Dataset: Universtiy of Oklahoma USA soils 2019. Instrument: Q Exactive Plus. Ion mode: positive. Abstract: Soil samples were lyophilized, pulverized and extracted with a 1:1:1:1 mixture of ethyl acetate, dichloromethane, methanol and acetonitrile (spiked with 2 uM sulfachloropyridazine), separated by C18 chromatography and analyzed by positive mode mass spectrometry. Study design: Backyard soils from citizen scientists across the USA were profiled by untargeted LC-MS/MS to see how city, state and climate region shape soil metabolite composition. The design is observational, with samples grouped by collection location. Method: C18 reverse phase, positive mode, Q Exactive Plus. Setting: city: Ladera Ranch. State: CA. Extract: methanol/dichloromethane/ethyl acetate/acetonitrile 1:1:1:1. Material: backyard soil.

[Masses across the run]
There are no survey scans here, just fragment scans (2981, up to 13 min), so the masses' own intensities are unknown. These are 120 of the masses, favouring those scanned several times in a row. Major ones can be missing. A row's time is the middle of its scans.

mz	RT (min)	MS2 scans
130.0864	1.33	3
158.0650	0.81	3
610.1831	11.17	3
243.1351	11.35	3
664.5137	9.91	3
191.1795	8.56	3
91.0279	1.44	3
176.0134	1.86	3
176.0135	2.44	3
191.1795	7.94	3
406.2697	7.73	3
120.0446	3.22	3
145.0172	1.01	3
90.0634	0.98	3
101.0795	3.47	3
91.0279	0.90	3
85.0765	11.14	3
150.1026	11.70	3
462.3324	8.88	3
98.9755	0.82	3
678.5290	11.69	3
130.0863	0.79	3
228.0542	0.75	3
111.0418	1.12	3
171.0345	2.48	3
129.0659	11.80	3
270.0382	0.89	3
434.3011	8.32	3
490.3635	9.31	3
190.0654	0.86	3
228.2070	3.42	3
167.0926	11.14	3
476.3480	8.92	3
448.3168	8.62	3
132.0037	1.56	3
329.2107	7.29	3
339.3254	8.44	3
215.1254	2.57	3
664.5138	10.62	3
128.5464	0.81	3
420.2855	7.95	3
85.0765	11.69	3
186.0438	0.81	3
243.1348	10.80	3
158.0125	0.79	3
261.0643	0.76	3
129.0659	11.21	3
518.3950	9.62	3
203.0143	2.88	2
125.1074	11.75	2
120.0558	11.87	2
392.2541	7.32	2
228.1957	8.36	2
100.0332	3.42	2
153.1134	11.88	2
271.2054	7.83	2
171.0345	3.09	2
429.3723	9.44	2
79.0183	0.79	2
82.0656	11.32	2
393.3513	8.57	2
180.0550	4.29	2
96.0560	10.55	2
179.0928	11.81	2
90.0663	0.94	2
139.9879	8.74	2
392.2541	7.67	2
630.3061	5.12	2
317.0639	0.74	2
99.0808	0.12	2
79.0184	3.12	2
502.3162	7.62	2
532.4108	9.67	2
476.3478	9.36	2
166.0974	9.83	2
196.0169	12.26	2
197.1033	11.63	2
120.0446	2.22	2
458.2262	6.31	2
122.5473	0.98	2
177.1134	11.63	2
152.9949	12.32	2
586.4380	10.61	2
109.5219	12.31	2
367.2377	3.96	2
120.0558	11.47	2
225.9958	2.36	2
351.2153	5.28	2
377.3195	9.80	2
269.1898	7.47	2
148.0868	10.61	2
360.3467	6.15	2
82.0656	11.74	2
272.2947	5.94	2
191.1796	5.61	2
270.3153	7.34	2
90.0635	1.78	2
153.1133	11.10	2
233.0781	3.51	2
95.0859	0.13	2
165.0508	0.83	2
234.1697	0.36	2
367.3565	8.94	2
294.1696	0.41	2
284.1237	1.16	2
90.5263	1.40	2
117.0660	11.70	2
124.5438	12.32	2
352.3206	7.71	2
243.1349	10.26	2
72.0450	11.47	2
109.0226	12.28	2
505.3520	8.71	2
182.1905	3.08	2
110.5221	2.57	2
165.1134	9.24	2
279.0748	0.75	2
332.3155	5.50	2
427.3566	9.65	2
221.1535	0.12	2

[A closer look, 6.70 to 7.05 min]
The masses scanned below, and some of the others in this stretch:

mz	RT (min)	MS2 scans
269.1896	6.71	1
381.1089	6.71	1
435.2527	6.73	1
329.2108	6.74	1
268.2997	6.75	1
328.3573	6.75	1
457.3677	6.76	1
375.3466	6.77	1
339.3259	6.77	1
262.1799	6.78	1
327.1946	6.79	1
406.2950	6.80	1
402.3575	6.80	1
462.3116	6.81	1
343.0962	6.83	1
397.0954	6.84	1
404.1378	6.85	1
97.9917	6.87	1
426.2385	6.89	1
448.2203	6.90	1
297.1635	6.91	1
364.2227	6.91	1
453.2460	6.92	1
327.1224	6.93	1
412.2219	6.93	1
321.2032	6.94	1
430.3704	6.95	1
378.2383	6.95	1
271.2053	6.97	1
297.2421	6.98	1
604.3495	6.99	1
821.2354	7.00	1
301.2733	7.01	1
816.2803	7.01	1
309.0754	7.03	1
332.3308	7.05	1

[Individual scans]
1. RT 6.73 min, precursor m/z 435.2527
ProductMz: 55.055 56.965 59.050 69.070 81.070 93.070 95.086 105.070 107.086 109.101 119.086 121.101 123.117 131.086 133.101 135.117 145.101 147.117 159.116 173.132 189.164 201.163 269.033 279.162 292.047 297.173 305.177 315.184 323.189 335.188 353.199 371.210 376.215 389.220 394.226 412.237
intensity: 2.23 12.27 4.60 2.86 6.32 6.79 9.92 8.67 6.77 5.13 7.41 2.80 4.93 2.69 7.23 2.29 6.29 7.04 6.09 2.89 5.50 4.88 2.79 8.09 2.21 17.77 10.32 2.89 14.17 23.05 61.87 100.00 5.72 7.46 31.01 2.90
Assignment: Small ions: 159.116 C12H15+, 147.117 C11H15+, 145.101 C11H13+, 133.101 C10H13+, 119.086 C9H11+, 109.101 C8H13+, 107.086 C8H11+, 105.070 C8H9+, 95.086 C7H11+, 93.070 C7H9+, 81.070 C6H9+. Formula: undetermined. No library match.

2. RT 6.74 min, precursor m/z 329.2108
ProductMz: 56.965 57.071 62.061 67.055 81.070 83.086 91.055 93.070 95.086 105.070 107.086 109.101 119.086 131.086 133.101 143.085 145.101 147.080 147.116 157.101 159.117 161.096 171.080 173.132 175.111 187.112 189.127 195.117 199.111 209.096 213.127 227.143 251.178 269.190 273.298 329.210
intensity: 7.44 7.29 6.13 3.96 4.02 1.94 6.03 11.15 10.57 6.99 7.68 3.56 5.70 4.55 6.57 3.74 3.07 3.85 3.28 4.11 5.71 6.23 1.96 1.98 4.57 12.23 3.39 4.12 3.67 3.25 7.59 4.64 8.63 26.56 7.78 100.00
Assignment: Ion formula C21H29O3+; adduct and structure open.
Peaks: 57.071 = C4H9+; 67.055 = C5H7+; 81.070 = C6H9+; 83.086 = C6H11+; 91.055 = C7H7+; 93.070 = C7H9+; 95.086 = C7H11+; 105.070 = C8H9+; 107.086 = C8H11+; 109.101 = C8H13+; 119.086 = C9H11+; 131.086 = C10H11+; 133.101 = C10H13+; 143.085 = C11H11+; 145.101 = C11H13+; 147.080 = C10H11O+; 147.116 = C11H15+; 157.101 = C12H13+; 159.117 = C12H15+; 161.096 = C11H13O+; 171.080 = C12H11O+; 173.132 = C13H17+; 175.111 = C12H15O+; 187.112 = C13H15O+; 189.127 = C13H17O+; 195.117 = C15H15+; 199.111 = C14H15O+; 213.127 = C15H17O+; 227.143 = C16H19O+; 269.190 = C19H25O+ (loss of C2H4O2); 329.210 = C21H29O3+ (precursor)
Possible structures for C21H28O3 [M+H]+ (probability): methyl 7-oxodehydroabietate, COC(=O)C1(C)CCCC2(C)c3ccc(C(C)C)cc3C(=O)CC12: 0.06; C=C1CC23CC1CCC2C1(C)CCCC(C)(C(=O)OC)C1=CC3=O: 0.06; C=C1C(=O)C23CCC4C(C)(C(=O)OC)CCCC4(C)C2=CCC1C3: 0.05; C=C1CC23CCC1CC2C1(C)CCCC(C)(C(=O)OC)C1=CC3=O: 0.04; something else: 0.79

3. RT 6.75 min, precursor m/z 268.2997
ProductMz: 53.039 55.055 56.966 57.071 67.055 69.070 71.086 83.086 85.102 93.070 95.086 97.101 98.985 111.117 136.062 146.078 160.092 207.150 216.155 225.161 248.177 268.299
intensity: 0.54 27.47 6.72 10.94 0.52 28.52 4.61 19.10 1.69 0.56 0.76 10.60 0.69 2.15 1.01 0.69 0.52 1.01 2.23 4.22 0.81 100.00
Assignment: Ion formula C18H38N+; adduct and structure open. Class: Harmala alkaloids.
Peaks: 55.055 = C4H7+; 57.071 = C4H9+; 69.070 = C5H9+; 71.086 = C5H11+; 83.086 = C6H11+; 85.102 = C6H13+; 97.101 = C7H13+; 111.117 = C8H15+; 268.299 = C18H38N+ (precursor)

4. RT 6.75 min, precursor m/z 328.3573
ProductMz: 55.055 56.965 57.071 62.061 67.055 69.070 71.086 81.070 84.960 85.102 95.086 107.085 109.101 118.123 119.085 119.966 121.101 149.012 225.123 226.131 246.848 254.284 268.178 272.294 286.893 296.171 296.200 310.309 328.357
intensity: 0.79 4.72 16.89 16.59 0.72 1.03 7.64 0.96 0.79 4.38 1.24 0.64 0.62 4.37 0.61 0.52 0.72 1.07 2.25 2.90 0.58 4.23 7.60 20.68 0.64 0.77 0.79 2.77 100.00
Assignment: Ion C21H46NO+, likely [M+H]+ of C21H45NO; structure open. Class: Organonitrogen compounds.
Peaks: 57.071 = C4H9+; 62.061 = C2H8NO+; 69.070 = C5H9+; 71.086 = C5H11+; 81.070 = C6H9+; 85.102 = C6H13+; 95.086 = C7H11+; 118.123 = C6H16NO+; 254.284 = C17H36N+ (loss of C4H10O); 272.294 = C17H38NO+ (loss of C4H8); 328.357 = C21H46NO+ (precursor)

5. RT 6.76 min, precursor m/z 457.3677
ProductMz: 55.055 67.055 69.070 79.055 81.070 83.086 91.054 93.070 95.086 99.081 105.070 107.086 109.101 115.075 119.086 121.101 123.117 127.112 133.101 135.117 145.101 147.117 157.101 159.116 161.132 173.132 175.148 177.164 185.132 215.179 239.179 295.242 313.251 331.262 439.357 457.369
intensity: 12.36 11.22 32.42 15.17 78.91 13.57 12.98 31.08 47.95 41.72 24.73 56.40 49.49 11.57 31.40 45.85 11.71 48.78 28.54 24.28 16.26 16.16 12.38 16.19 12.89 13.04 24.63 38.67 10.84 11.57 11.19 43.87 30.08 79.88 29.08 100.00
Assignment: Ion C30H49O3+, likely [M+H]+ of C30H48O3; structure open.
Peaks: 55.055 = C4H7+; 67.055 = C5H7+; 69.070 = C5H9+; 79.055 = C6H7+; 81.070 = C6H9+; 83.086 = C6H11+; 91.054 = C7H7+; 93.070 = C7H9+; 95.086 = C7H11+; 99.081 = C6H11O+; 105.070 = C8H9+; 107.086 = C8H11+; 109.101 = C8H13+; 115.075 = C6H11O2+; 119.086 = C9H11+; 121.101 = C9H13+; 123.117 = C9H15+; 127.112 = C8H15O+; 133.101 = C10H13+; 135.117 = C10H15+; 145.101 = C11H13+; 147.117 = C11H15+; 157.101 = C12H13+; 159.116 = C12H15+; 161.132 = C12H17+; 175.148 = C13H19+; 177.164 = C13H21+; 185.132 = C14H17+; 215.179 = C16H23+; 239.179 = C18H23+; 295.242 = C22H31+; 331.262 = C22H35O2+; 439.357 = C30H47O2+ (loss of H2O); 457.369 = C30H49O3+ (precursor)
Possible structures for C30H48O3 [M+H]+ (probability): CC(C)=CCCC(C)(O)C1CCC2(C)C3CC=C4C(CCC(O)C4(C)C)C3(C)C(=O)CC12C: 0.09; CC1(C)CCCC(C)(C2CCC3(C)C2C(=O)CC2C4(C)CCC(=O)C(C)(C)C4CCC23C)O1: 0.05; something else: 0.86

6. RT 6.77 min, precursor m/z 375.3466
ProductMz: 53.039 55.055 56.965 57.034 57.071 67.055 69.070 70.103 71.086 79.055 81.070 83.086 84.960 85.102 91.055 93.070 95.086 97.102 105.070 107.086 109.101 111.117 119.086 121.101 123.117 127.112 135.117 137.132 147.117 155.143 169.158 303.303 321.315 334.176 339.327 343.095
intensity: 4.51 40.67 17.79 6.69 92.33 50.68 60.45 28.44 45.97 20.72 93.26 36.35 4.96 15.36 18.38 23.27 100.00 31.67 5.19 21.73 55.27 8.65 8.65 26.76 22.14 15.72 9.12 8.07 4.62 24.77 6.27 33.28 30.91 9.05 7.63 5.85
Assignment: Level 3: related to MG 18:0, with +CH4 (+16.0313 Da). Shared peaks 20, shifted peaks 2. That gives C22H46O4 ([M+H]+). Treat the relationship as a lead only.
Peaks: 55.055 = C4H7+; 57.034 = C3H5O+; 57.071 = C4H9+; 67.055 = C5H7+; 69.070 = C5H9+; 71.086 = C5H11+; 79.055 = C6H7+; 81.070 = C6H9+; 83.086 = C6H11+; 85.102 = C6H13+; 93.070 = C7H9+; 95.086 = C7H11+; 97.102 = C7H13+; 107.086 = C8H11+; 109.101 = C8H13+; 111.117 = C8H15+; 119.086 = C9H11+; 121.101 = C9H13+; 123.117 = C9H15+; 135.117 = C10H15+; 137.132 = C10H17+; 147.117 = C11H15+

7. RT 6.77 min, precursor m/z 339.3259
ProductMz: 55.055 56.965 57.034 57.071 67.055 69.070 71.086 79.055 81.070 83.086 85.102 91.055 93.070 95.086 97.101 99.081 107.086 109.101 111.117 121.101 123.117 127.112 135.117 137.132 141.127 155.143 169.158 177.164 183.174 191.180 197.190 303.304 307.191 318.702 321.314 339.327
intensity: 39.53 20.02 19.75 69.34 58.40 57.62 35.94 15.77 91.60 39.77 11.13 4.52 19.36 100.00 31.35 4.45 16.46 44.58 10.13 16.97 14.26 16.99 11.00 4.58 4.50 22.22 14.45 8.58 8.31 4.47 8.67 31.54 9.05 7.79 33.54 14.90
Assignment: Elutes with scan 6, and the two masses fit one molecule, C22H46O4, as [M+H]+ there and [M+H-2H2O]+ here. So this ion is probably C22H43O2+.
Peaks: 55.055 = C4H7+; 57.034 = C3H5O+; 57.071 = C4H9+; 67.055 = C5H7+; 69.070 = C5H9+; 71.086 = C5H11+; 79.055 = C6H7+; 81.070 = C6H9+; 83.086 = C6H11+; 85.102 = C6H13+; 91.055 = C7H7+; 93.070 = C7H9+; 95.086 = C7H11+; 97.101 = C7H13+; 99.081 = C6H11O+; 107.086 = C8H11+; 109.101 = C8H13+; 111.117 = C8H15+; 121.101 = C9H13+; 123.117 = C9H15+; 127.112 = C8H15O+; 135.117 = C10H15+; 137.132 = C10H17+; 141.127 = C9H17O+; 155.143 = C10H19O+; 169.158 = C11H21O+; 177.164 = C13H21+; 183.174 = C12H23O+; 197.190 = C13H25O+; 303.304 = C22H39+ (loss of 2 H2O); 339.327 = C22H43O2+ (precursor)

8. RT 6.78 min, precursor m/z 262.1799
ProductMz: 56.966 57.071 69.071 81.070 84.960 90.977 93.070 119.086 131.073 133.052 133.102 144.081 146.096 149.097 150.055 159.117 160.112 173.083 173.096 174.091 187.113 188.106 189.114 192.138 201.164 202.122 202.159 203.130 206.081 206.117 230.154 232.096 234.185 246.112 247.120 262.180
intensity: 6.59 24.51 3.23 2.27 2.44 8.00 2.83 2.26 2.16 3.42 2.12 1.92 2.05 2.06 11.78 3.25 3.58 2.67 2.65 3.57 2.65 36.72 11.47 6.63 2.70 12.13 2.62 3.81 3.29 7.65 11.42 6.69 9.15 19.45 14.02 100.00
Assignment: Ion C16H24NO2+, likely [M+H]+ of C16H23NO2; structure open.
Peaks: 57.071 = C4H9+; 69.071 = C5H9+; 81.070 = C6H9+; 93.070 = C7H9+; 119.086 = C9H11+; 133.102 = C10H13+; 144.081 = C10H10N+; 146.096 = C10H12N+; 149.097 = C10H13O+; 150.055 = C8H8NO2+; 159.117 = C12H15+; 160.112 = C11H14N+; 173.096 = C12H13O+ (loss of C4H11NO); 174.091 = C11H12NO+ (loss of C5H12O); 187.113 = C13H15O+ (loss of C3H9NO); 188.106 = C12H14NO+ (loss of C4H10O); 189.114 = C12H15NO+•; 192.138 = C12H18NO+ (loss of C4H6O); 201.164 = C15H21+ (loss of CH3NO2); 202.122 = C13H16NO+ (loss of C3H8O); 202.159 = C14H20N+ (loss of C2H4O2); 203.130 = C13H17NO+•; 206.117 = C12H16NO2+ (loss of C4H8); 230.154 = C15H20NO+ (loss of CH4O); 234.185 = C15H24NO+ (loss of CO); 262.180 = C16H24NO2+ (precursor)

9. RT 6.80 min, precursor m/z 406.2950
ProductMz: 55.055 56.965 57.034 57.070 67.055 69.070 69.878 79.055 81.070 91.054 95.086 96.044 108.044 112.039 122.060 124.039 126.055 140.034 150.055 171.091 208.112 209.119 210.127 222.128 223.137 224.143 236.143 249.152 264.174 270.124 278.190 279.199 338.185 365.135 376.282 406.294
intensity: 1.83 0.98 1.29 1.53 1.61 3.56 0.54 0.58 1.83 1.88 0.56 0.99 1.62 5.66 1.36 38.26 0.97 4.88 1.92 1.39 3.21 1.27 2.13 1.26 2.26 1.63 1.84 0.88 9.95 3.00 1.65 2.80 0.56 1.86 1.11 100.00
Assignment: Best ion formula, uncertain: C24H40NO4+.
Peaks: 55.055 = C4H7+; 57.070 = C4H9+; 67.055 = C5H7+; 69.070 = C5H9+; 81.070 = C6H9+; 91.054 = C7H7+; 108.044 = C6H6NO+; 112.039 = C5H6NO2+; 124.039 = C6H6NO2+; 140.034 = C6H6NO3+; 150.055 = C8H8NO2+; 208.112 = C15H14N+; 210.127 = C15H16N+; 406.294 = C24H40NO4+ (precursor)

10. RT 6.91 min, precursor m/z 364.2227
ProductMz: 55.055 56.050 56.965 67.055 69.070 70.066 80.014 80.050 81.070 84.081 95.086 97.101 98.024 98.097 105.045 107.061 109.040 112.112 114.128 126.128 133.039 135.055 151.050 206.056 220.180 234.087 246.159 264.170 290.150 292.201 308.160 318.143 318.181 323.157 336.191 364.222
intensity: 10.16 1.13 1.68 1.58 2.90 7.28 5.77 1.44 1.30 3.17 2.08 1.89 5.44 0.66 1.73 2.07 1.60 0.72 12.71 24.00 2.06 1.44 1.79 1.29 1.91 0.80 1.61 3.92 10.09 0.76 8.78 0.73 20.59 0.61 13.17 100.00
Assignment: Ion C19H30N3O4+, likely [M+H]+ of C19H29N3O4; structure open.
Peaks: 55.055 = C4H7+; 56.050 = C3H6N+; 67.055 = C5H7+; 69.070 = C5H9+; 70.066 = C4H8N+; 80.014 = C4H2NO+; 80.050 = C5H6N+; 81.070 = C6H9+; 84.081 = C5H10N+; 95.086 = C7H11+; 97.101 = C7H13+; 98.024 = C4H4NO2+; 105.045 = C6H5N2+; 107.061 = C6H7N2+; 109.040 = C5H5N2O+; 114.128 = C7H16N+; 126.128 = C8H16N+; 133.039 = C7H5N2O+; 135.055 = C7H7N2O+; 151.050 = C7H7N2O2+; 206.056 = C9H8N3O3+; 220.180 = C13H22N3+; 246.159 = C14H20N3O+; 264.170 = C14H22N3O2+; 290.150 = C15H20N3O3+ (loss of C4H10O); 308.160 = C15H22N3O4+ (loss of C4H8); 318.181 = C17H24N3O3+ (loss of C2H6O); 336.191 = C17H26N3O4+ (loss of C2H4); 364.222 = C19H30N3O4+ (precursor)

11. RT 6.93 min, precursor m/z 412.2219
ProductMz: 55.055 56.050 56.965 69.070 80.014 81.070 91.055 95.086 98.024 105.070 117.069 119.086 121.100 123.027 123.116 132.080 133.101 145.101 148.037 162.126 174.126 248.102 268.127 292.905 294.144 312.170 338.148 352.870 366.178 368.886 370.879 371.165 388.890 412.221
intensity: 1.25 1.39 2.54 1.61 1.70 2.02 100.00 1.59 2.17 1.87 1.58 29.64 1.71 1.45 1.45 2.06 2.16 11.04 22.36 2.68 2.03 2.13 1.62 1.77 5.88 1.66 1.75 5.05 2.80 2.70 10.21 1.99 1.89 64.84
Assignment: Small ions: 145.101 C11H13+, 119.086 C9H11+, 91.055 C7H7+. Formula: undetermined. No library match.

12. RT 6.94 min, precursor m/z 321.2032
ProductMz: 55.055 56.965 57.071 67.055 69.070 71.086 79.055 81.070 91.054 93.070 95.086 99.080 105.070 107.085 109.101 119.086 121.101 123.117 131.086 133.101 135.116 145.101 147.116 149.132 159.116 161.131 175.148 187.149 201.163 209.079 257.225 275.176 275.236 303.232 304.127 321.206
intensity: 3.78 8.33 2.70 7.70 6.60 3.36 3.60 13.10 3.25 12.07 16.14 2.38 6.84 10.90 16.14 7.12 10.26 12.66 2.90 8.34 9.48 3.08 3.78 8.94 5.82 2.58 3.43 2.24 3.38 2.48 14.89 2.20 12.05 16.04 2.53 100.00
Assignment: Best ion formula, uncertain: C17H30NaO4+.
Peaks: 55.055 = C4H7+; 57.071 = C4H9+; 67.055 = C5H7+; 69.070 = C5H9+; 71.086 = C5H11+; 79.055 = C6H7+; 81.070 = C6H9+; 91.054 = C7H7+; 93.070 = C7H9+; 95.086 = C7H11+; 99.080 = C6H11O+; 105.070 = C8H9+; 107.085 = C8H11+; 109.101 = C8H13+; 119.086 = C9H11+; 121.101 = C9H13+; 123.117 = C9H15+; 131.086 = C10H11+; 133.101 = C10H13+; 135.116 = C10H15+; 145.101 = C11H13+; 147.116 = C11H15+; 149.132 = C11H17+; 175.148 = C13H19+; 187.149 = C14H19+; 209.079 = C9H14NaO4+; 321.206 = C17H30NaO4+ (precursor)

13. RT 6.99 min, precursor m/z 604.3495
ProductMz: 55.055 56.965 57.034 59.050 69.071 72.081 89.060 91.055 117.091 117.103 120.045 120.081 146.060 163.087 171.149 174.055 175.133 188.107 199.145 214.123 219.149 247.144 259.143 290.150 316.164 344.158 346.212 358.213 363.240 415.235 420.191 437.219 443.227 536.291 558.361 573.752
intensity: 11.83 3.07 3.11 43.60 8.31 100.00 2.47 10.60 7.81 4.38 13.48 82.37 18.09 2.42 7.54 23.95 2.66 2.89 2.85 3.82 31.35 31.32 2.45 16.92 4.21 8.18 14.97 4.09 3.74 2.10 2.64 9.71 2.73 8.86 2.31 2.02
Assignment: [M+H]+ of C34H45N5O5; a weak lead is Nidulanin A, C=CC(C)(C)Nc1ccccc1C(=O)CC1NC(=O)C(C(C)C)NC(=O)C(C(C)C)NC(=O)C(Cc2ccccc2)NC1=O or something close to it. Class: Carboxylic acids and derivatives.
Peaks: 55.055 = C4H7+; 59.050 = C3H7O+; 69.071 = C5H9+; 72.081 = C4H10N+; 91.055 = C7H7+; 117.091 = C6H13O2+; 117.103 = C5H13N2O+; 120.045 = C7H6NO+; 120.081 = C8H10N+; 146.060 = C9H8NO+; 171.149 = C9H19N2O+; 174.055 = C10H8NO2+; 219.149 = C13H19N2O+; 247.144 = C14H19N2O2+; 290.150 = C15H20N3O3+; 346.212 = C19H28N3O3+; 358.213 = C20H28N3O3+; 437.219 = C24H29N4O4+

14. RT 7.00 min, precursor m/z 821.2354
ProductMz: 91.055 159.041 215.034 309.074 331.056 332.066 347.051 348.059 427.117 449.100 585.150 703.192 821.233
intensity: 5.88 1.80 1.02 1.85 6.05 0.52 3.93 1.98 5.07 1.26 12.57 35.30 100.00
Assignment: [M+Na]+ of C50H38O10; a weak lead is O=C(Cc1ccccc1)Oc1c(OC(=O)Cc2ccccc2)c(-c2ccc(O)cc2)c(OC(=O)Cc2ccccc2)c(OC(=O)Cc2ccccc2)c1-c1ccc(O)cc1 or something close to it.
Peaks: 91.055 = C7H7+; 159.041 = C8H8NaO2+; 309.074 = C16H14NaO5+; 427.117 = C26H19O6+; 703.192 = C42H32NaO9+; 821.233 = C50H38NaO10+ (precursor)
Possible structures for C50H38O10 [M+Na]+ (probability): O=C(Cc1ccccc1)Oc1c(OC(=O)Cc2ccccc2)c(-c2ccc(O)cc2)c(OC(=O)Cc2ccccc2)c(OC(=O)Cc2ccccc2)c1-c1ccc(O)cc1: 0.39; O=C(Cc1ccccc1)Oc1ccc(-c2c(O)c(OC(=O)Cc3ccccc3)c(-c3ccc(O)cc3)c(OC(=O)Cc3ccccc3)c2OC(=O)Cc2ccccc2)cc1 (in silico): 0.03; something else: 0.58

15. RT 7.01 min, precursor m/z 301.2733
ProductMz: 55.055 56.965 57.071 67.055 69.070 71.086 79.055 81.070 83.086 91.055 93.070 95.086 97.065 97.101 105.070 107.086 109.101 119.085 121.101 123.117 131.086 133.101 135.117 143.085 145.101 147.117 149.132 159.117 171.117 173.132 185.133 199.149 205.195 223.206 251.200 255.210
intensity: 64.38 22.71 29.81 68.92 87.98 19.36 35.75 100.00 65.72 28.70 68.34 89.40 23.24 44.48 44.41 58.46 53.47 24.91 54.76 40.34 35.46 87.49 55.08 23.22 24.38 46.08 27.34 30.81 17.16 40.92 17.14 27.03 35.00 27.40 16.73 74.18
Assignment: Ion C18H37O3+, likely [M+H]+ of C18H36O3; structure open. Class: Fatty Acyls.
Peaks: 55.055 = C4H7+; 57.071 = C4H9+; 67.055 = C5H7+; 69.070 = C5H9+; 71.086 = C5H11+; 79.055 = C6H7+; 81.070 = C6H9+; 83.086 = C6H11+; 91.055 = C7H7+; 93.070 = C7H9+; 95.086 = C7H11+; 97.065 = C6H9O+; 97.101 = C7H13+; 105.070 = C8H9+; 107.086 = C8H11+; 109.101 = C8H13+; 119.085 = C9H11+; 121.101 = C9H13+; 123.117 = C9H15+; 133.101 = C10H13+; 135.117 = C10H15+; 147.117 = C11H15+; 149.132 = C11H17+; 205.195 = C15H25+; 223.206 = C15H27O+

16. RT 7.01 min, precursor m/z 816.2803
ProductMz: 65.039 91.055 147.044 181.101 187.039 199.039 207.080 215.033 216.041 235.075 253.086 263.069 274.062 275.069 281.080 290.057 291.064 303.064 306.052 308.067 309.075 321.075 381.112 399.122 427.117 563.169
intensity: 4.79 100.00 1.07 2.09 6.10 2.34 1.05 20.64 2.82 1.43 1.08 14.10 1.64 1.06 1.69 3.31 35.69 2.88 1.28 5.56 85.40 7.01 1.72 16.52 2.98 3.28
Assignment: Appears at about the same time as scan 14, and together they fit one molecule, C50H38O10, as [M+Na]+ there and [M+NH4]+ here. So this ion is probably C50H42NO10+.
Peaks: 65.039 = C5H5+; 91.055 = C7H7+; 187.039 = C11H7O3+; 215.033 = C12H7O4+; 263.069 = C17H11O3+; 291.064 = C18H11O4+; 309.075 = C18H13O5+; 321.075 = C19H13O5+; 399.122 = C25H19O5+
Possible structures for C50H38O10 [M+NH4]+ (probability): O=C(Cc1ccccc1)Oc1c(OC(=O)Cc2ccccc2)c(-c2ccc(O)cc2)c(OC(=O)Cc2ccccc2)c(OC(=O)Cc2ccccc2)c1-c1ccc(O)cc1: 0.45; something else: 0.55

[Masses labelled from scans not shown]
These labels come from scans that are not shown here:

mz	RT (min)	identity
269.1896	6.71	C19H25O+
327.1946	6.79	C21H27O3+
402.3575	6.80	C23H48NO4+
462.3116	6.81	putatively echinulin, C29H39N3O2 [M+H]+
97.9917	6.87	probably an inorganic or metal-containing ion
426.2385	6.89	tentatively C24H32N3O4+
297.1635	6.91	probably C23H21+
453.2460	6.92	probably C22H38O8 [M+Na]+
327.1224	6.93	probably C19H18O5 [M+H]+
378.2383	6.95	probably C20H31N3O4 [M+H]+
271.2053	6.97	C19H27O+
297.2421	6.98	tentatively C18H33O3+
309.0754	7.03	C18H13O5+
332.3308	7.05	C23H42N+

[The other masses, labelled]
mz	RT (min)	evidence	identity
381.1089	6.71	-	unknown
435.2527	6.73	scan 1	unknown
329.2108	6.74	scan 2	C21H29O3+
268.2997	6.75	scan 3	C18H38N+
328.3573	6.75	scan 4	probably C21H45NO [M+H]+
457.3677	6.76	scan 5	probably C30H48O3 [M+H]+
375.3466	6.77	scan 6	probably C22H46O4 [M+H]+
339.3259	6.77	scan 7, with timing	probably [M+H-2H2O]+ of the molecule that gives 375.3466 (C22H46O4)
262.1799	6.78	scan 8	probably C16H23NO2 [M+H]+
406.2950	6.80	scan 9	tentatively C24H40NO4+
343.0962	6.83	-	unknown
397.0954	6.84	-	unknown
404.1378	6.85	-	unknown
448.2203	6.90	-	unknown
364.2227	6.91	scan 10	probably C19H29N3O4 [M+H]+
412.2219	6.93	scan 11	unknown
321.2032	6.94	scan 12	tentatively C17H30NaO4+
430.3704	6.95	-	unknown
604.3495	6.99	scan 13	tentatively Nidulanin A or an isomer, C34H45N5O5 [M+H]+
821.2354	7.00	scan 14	tentatively O=C(Cc1ccccc1)Oc1c(OC(=O)Cc2ccccc2)c(-c2ccc(O)cc2)c(OC(=O)Cc2ccccc2)c(OC(=O)Cc2ccccc2)c1-c1ccc(O)cc1 or an isomer, C50H38O10 [M+Na]+
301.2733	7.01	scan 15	probably C18H36O3 [M+H]+
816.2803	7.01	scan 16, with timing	probably [M+NH4]+ of the molecule that gives 821.2354 (C50H38O10)

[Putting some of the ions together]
- At 6.77 min, 2 masses probably come from one molecule, C22H46O4: 375.3466 [M+H]+ and 339.3259 [M+H-2H2O]+.
- At 7.00 min, 2 masses probably come from one molecule, tentatively O=C(Cc1ccccc1)Oc1c(OC(=O)Cc2ccccc2)c(-c2ccc(O)cc2)c(OC(=O)Cc2ccccc2)c(OC(=O)Cc2ccccc2)c1-c1ccc(O)cc1 or an isomer (C50H38O10): 821.2354 [M+Na]+ and 816.2803 [M+NH4]+.